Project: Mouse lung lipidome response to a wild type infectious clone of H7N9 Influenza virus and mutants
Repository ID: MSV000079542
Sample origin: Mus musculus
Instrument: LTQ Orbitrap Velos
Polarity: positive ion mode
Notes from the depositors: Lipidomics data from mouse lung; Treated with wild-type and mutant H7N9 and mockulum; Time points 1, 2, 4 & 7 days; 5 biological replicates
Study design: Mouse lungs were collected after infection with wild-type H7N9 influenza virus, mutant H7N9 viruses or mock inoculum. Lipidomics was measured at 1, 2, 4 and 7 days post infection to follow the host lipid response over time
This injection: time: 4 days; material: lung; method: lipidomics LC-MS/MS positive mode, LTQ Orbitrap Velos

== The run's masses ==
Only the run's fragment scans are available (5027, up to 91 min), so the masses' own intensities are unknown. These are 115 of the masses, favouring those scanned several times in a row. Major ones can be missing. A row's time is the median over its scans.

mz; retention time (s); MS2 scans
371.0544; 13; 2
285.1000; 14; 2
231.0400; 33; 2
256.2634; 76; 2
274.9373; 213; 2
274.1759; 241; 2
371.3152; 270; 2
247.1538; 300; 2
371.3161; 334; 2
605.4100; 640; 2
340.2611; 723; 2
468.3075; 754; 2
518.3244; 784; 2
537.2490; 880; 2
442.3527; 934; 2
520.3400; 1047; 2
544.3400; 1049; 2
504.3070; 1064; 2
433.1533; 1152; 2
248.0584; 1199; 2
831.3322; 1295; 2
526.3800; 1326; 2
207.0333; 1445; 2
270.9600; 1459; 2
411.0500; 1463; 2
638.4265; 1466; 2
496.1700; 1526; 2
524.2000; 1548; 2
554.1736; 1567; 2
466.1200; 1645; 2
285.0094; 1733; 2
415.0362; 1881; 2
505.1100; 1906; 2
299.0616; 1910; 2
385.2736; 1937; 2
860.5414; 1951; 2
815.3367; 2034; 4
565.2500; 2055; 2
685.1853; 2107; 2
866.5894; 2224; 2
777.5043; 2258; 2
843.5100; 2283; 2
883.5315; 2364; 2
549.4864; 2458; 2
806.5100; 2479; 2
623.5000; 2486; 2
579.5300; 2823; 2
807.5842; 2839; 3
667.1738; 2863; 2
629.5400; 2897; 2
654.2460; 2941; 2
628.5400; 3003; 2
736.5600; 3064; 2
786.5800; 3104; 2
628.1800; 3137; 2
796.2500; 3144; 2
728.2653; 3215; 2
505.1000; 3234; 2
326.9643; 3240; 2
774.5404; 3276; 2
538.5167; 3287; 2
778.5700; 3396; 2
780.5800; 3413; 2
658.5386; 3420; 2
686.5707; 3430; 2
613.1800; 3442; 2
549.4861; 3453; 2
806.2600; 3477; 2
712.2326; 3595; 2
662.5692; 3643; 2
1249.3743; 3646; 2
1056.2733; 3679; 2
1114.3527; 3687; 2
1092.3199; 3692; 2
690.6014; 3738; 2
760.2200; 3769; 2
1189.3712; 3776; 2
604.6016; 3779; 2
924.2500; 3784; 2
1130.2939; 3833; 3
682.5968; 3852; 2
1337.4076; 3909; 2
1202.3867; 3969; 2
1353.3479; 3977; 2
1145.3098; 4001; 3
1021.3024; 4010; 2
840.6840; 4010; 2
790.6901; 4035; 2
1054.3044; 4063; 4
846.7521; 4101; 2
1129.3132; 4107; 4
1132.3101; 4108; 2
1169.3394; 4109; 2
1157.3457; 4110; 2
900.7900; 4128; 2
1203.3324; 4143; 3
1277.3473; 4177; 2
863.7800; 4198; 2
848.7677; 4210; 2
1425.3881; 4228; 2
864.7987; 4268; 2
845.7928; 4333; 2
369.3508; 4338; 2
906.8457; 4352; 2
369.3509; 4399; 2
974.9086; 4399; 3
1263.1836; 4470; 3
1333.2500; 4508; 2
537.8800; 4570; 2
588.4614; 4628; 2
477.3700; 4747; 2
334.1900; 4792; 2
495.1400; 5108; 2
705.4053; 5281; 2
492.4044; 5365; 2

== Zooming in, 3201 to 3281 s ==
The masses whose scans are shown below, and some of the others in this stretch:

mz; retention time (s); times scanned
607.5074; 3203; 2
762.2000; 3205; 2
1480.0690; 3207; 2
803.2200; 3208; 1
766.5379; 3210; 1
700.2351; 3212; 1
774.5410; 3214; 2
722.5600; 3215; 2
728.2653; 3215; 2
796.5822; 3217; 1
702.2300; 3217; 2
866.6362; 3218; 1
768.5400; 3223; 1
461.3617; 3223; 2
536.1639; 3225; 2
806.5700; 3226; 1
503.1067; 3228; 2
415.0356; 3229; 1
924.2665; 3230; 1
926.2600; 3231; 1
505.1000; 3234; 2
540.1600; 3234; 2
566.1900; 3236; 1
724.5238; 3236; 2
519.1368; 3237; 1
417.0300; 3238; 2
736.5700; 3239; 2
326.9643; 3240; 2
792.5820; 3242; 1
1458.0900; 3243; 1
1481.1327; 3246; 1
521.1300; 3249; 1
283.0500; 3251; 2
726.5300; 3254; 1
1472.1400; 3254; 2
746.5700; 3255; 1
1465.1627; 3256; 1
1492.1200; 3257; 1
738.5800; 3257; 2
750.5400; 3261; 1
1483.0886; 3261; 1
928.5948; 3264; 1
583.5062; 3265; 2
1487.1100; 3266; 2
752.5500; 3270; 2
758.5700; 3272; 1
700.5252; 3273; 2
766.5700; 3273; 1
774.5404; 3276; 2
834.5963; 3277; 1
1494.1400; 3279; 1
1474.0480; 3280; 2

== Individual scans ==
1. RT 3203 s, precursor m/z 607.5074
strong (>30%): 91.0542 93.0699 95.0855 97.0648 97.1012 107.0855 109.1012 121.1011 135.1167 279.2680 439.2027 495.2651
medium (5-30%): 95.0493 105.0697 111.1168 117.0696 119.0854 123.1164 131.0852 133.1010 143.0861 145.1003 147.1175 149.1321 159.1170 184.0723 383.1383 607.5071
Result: By mass alone: 159.1170 C12H15+, 149.1321 C11H17+, 147.1175 C11H15+, 143.0861 C11H11+, 135.1167 C10H15+, 133.1010 C10H13+, 131.0852 C10H11+, 123.1164 C9H15+, 121.1011 C9H13+, 119.0854 C9H11+, 117.0696 C9H9+, 111.1168 C8H15+, 109.1012 C8H13+, 107.0855 C8H11+, 105.0697 C8H9+, 97.1012 C7H13+, 97.0648 C6H9O+, 95.0855 C7H11+, 95.0493 C6H7O+, 93.0699 C7H9+, 91.0542 C7H7+. Possible markers: 91.0542 (benzyl or tropylium).

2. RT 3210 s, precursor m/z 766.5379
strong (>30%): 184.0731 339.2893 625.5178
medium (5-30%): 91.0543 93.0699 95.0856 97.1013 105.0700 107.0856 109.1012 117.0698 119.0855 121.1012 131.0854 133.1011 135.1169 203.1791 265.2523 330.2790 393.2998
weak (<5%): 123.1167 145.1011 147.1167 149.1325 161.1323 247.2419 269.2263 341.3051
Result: Ion formula C43H77NO8P+; adduct and structure open. (p = 1.00). Likely class: Glycerophospholipids.
Peak formulas, by exact mass:
  91.0543: C7H7+
  93.0699: C7H9+
  95.0856: C7H11+
  97.1013: C7H13+
  105.0700: C8H9+
  107.0856: C8H11+
  109.1012: C8H13+
  117.0698: C9H9+
  119.0855: C9H11+
  121.1012: C9H13+
  123.1167: C9H15+
  131.0854: C10H11+
  133.1011: C10H13+
  135.1169: C10H15+
  147.1167: C11H15+
  149.1325: C11H17+
  184.0731: C5H15NO4P+
  203.1791: C15H23+
  265.2523: C18H33O+
  330.2790: C22H36NO+
  339.2893: C21H39O3+
  341.3051: C21H41O3+
  393.2998: C24H41O4+
  625.5178: C41H69O4+

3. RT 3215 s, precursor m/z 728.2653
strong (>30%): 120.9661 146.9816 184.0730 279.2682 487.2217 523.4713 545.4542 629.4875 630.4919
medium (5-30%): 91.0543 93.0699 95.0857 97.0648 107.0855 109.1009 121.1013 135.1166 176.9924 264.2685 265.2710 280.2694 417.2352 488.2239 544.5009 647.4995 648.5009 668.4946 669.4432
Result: By mass alone: 135.1166 C10H15+, 121.1013 C9H13+, 109.1009 C8H13+, 107.0855 C8H11+, 97.0648 C6H9O+, 95.0857 C7H11+, 93.0699 C7H9+, 91.0543 C7H7+.

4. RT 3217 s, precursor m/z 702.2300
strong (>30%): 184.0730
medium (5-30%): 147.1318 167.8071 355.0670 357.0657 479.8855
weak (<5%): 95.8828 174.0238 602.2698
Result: Ranked ion formulas (unconfirmed): C39H37NNaO10+, score 0.16.

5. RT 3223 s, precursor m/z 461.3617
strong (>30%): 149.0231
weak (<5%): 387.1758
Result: Ion formula probably C29H49O4+. (p = 0.71). Likely class: Benzene and substituted derivatives.
Peak formulas, by exact mass:
  149.0231: C8H5O3+
Ranked candidates for C29H48O4 [M+H]+:
  1-O-decyl 2-O-undecyl benzene-1,2-dicarboxylate, CCCCCCCCCCCOC(=O)c1ccccc1C(=O)OCCCCCCCCCC, p=22%
  1-O-decyl 2-O-(9-methyldecyl) benzene-1,2-dicarboxylate, CCCCCCCCCCOC(=O)c1ccccc1C(=O)OCCCCCCCCC(C)C, p=6%
  2-O-(8-methylnonyl) 1-O-undecyl benzene-1,2-dicarboxylate, CCCCCCCCCCCOC(=O)c1ccccc1C(=O)OCCCCCCCC(C)C, p=4%
  CCCCCCCCCCCCCCOC(=O)c1ccccc1C(=O)OC(C)CCC(C)C, p=4%
  1-O-butyl 2-O-heptadecyl benzene-1,2-dicarboxylate, CCCCCCCCCCCCCCCCCOC(=O)c1ccccc1C(=O)OCCCC, p=3%
  none of these, p=61%

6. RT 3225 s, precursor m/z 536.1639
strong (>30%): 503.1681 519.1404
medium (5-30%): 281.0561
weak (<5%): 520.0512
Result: Likely siloxane background ion. A better scan would help confirm this. (p = 0.93)

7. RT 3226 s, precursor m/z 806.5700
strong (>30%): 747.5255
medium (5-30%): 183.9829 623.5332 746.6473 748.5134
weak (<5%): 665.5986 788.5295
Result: Ion formula probably C44H82NNaO8P+. This ion alone may not settle the call.

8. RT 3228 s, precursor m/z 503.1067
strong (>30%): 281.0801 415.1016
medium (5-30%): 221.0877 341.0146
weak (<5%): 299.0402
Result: Likely siloxane background ion. A better scan would help confirm this. (p = 0.93)

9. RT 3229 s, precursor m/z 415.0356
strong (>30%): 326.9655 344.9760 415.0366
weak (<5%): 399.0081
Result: Likely inorganic or metal-containing ion. (p = 0.80)

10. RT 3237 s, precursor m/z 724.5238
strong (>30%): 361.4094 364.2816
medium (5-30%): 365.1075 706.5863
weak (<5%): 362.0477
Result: Ion formula probably C41H75NO7P+. A better scan would help confirm this.

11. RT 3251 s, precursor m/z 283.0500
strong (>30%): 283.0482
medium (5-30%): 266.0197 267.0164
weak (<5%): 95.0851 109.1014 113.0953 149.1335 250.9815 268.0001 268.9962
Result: Unassigned.

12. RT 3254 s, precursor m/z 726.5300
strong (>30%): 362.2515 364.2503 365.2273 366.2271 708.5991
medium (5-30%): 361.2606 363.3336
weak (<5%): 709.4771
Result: Ion formula probably C41H75NO7P+. The selected precursor is its M+2 isotope peak.

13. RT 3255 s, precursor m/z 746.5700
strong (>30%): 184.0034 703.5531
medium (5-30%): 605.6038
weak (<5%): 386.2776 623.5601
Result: Ion formula probably C41H81NO8P+. A better scan would help confirm this.

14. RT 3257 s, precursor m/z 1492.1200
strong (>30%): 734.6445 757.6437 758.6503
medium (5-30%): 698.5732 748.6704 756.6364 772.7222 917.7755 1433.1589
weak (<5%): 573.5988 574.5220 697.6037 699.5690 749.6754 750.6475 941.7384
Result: Ion formula probably C82H161N2O16P2+. This ion alone may not settle the call. Much of the strong signal is not assigned to this ion.

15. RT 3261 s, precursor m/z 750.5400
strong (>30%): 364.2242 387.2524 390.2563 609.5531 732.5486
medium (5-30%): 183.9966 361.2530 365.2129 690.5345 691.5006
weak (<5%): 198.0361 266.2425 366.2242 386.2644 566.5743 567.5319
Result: C43H77NO7P+; most likely C43H76NO7P as [M+H]+. No structure assigned. A better scan would help confirm this. (p = 0.75).
Peak formulas, by exact mass:
  361.2530: C26H33O+
  364.2242: C17H35NO5P+
  690.5345: C42H75O5P+•

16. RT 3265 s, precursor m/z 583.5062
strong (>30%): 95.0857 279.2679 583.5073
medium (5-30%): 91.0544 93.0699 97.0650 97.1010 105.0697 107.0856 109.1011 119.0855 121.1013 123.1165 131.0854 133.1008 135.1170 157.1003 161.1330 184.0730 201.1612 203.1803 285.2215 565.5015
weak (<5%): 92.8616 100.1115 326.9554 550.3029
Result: Ion formula probably C39H67O3+. (p = 0.51).
Peak formulas, by exact mass:
  91.0544: C7H7+
  93.0699: C7H9+
  95.0857: C7H11+
  97.0650: C6H9O+
  97.1010: C7H13+
  105.0697: C8H9+
  107.0856: C8H11+
  109.1011: C8H13+
  119.0855: C9H11+
  121.1013: C9H13+
  123.1165: C9H15+
  131.0854: C10H11+
  133.1008: C10H13+
  135.1170: C10H15+
  157.1003: C12H13+
  161.1330: C12H17+
  203.1803: C15H23+
  279.2679: C19H35O+
  285.2215: C20H29O+
  583.5073: C39H67O3+ precursor

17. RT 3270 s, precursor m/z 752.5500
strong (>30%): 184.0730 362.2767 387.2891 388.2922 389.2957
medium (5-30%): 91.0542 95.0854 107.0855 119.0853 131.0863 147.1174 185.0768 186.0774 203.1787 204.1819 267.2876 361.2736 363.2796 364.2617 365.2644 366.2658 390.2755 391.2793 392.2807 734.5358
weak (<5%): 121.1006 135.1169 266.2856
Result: By mass alone: 147.1174 C11H15+, 119.0853 C9H11+, 107.0855 C8H11+, 95.0854 C7H11+, 91.0542 C7H7+.

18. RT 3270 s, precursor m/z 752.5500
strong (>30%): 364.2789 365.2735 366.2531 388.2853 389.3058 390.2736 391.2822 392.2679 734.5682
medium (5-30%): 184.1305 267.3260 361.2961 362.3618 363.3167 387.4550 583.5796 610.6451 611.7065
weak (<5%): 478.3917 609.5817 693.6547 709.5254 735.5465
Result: Ion formula probably C43H77NO7P+. The selected precursor is its M+2 isotope peak.

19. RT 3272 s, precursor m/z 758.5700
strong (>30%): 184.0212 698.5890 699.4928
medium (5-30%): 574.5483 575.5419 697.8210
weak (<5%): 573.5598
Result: Ion formula probably C42H81NO8P+. A better scan would help confirm this.

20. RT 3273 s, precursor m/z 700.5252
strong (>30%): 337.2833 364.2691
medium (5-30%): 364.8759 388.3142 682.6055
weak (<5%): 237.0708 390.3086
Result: Ion formula C39H75NO7P+; adduct and structure open. A better scan would help confirm this.

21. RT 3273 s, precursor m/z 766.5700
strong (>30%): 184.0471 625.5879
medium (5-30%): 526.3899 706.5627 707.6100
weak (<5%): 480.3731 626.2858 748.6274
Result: Ion formula probably C44H81NO7P+. A better scan would help confirm this.

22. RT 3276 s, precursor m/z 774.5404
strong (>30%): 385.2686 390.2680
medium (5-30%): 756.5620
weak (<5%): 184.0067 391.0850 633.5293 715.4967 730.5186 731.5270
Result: Ion formula probably C45H77NO7P+. (p = 0.60)

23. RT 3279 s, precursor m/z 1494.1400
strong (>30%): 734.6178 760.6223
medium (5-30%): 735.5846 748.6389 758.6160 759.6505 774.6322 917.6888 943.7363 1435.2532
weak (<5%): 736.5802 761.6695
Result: Ion formula probably C80H164N2NaO16P2+. This ion alone may not settle the call. Much of the strong signal is not assigned to this ion.

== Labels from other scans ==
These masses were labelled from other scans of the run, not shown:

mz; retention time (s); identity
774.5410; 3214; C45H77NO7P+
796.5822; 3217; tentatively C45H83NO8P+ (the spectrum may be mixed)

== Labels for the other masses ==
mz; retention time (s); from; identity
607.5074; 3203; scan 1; unlabelled
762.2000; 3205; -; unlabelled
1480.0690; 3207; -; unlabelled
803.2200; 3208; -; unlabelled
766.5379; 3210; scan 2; C43H77NO8P+
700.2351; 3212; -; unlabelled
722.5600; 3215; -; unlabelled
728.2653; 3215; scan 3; unlabelled
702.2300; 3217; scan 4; unlabelled
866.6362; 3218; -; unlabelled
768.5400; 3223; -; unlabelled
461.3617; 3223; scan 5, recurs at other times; tentatively C29H49O4+ (perhaps background, or a peak's tail)
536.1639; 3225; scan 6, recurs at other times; probably a siloxane background ion (perhaps background, or a peak's tail)
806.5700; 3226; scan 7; tentatively C44H82NNaO8P+
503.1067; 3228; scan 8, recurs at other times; probably a siloxane background ion (perhaps background, or a peak's tail)
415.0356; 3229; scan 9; probably an inorganic or metal-containing ion
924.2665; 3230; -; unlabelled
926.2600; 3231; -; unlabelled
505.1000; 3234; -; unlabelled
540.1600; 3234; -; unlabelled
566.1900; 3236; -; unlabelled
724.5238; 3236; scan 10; tentatively C41H75NO7P+
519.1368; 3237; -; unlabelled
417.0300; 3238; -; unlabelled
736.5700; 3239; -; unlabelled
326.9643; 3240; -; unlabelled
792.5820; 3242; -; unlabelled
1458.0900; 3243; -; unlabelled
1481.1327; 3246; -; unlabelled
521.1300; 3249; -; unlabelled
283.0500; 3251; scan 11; unlabelled
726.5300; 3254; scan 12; perhaps an isotope peak of C41H75NO7P+
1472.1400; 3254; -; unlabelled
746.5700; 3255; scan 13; tentatively C41H81NO8P+
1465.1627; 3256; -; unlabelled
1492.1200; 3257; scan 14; tentatively C82H161N2O16P2+ (the spectrum may be mixed)
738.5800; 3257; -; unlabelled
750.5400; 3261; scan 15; probably C43H76NO7P [M+H]+
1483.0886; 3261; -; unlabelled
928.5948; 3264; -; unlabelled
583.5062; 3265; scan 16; tentatively C39H67O3+
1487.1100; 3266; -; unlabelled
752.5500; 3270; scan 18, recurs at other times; perhaps an isotope peak of C43H77NO7P+ (perhaps background, or a peak's tail)
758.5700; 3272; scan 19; tentatively C42H81NO8P+
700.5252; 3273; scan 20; probably C39H75NO7P+
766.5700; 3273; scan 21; tentatively C44H81NO7P+
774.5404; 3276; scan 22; tentatively C45H77NO7P+
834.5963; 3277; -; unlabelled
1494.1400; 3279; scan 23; tentatively C80H164N2NaO16P2+ (the spectrum may be mixed)
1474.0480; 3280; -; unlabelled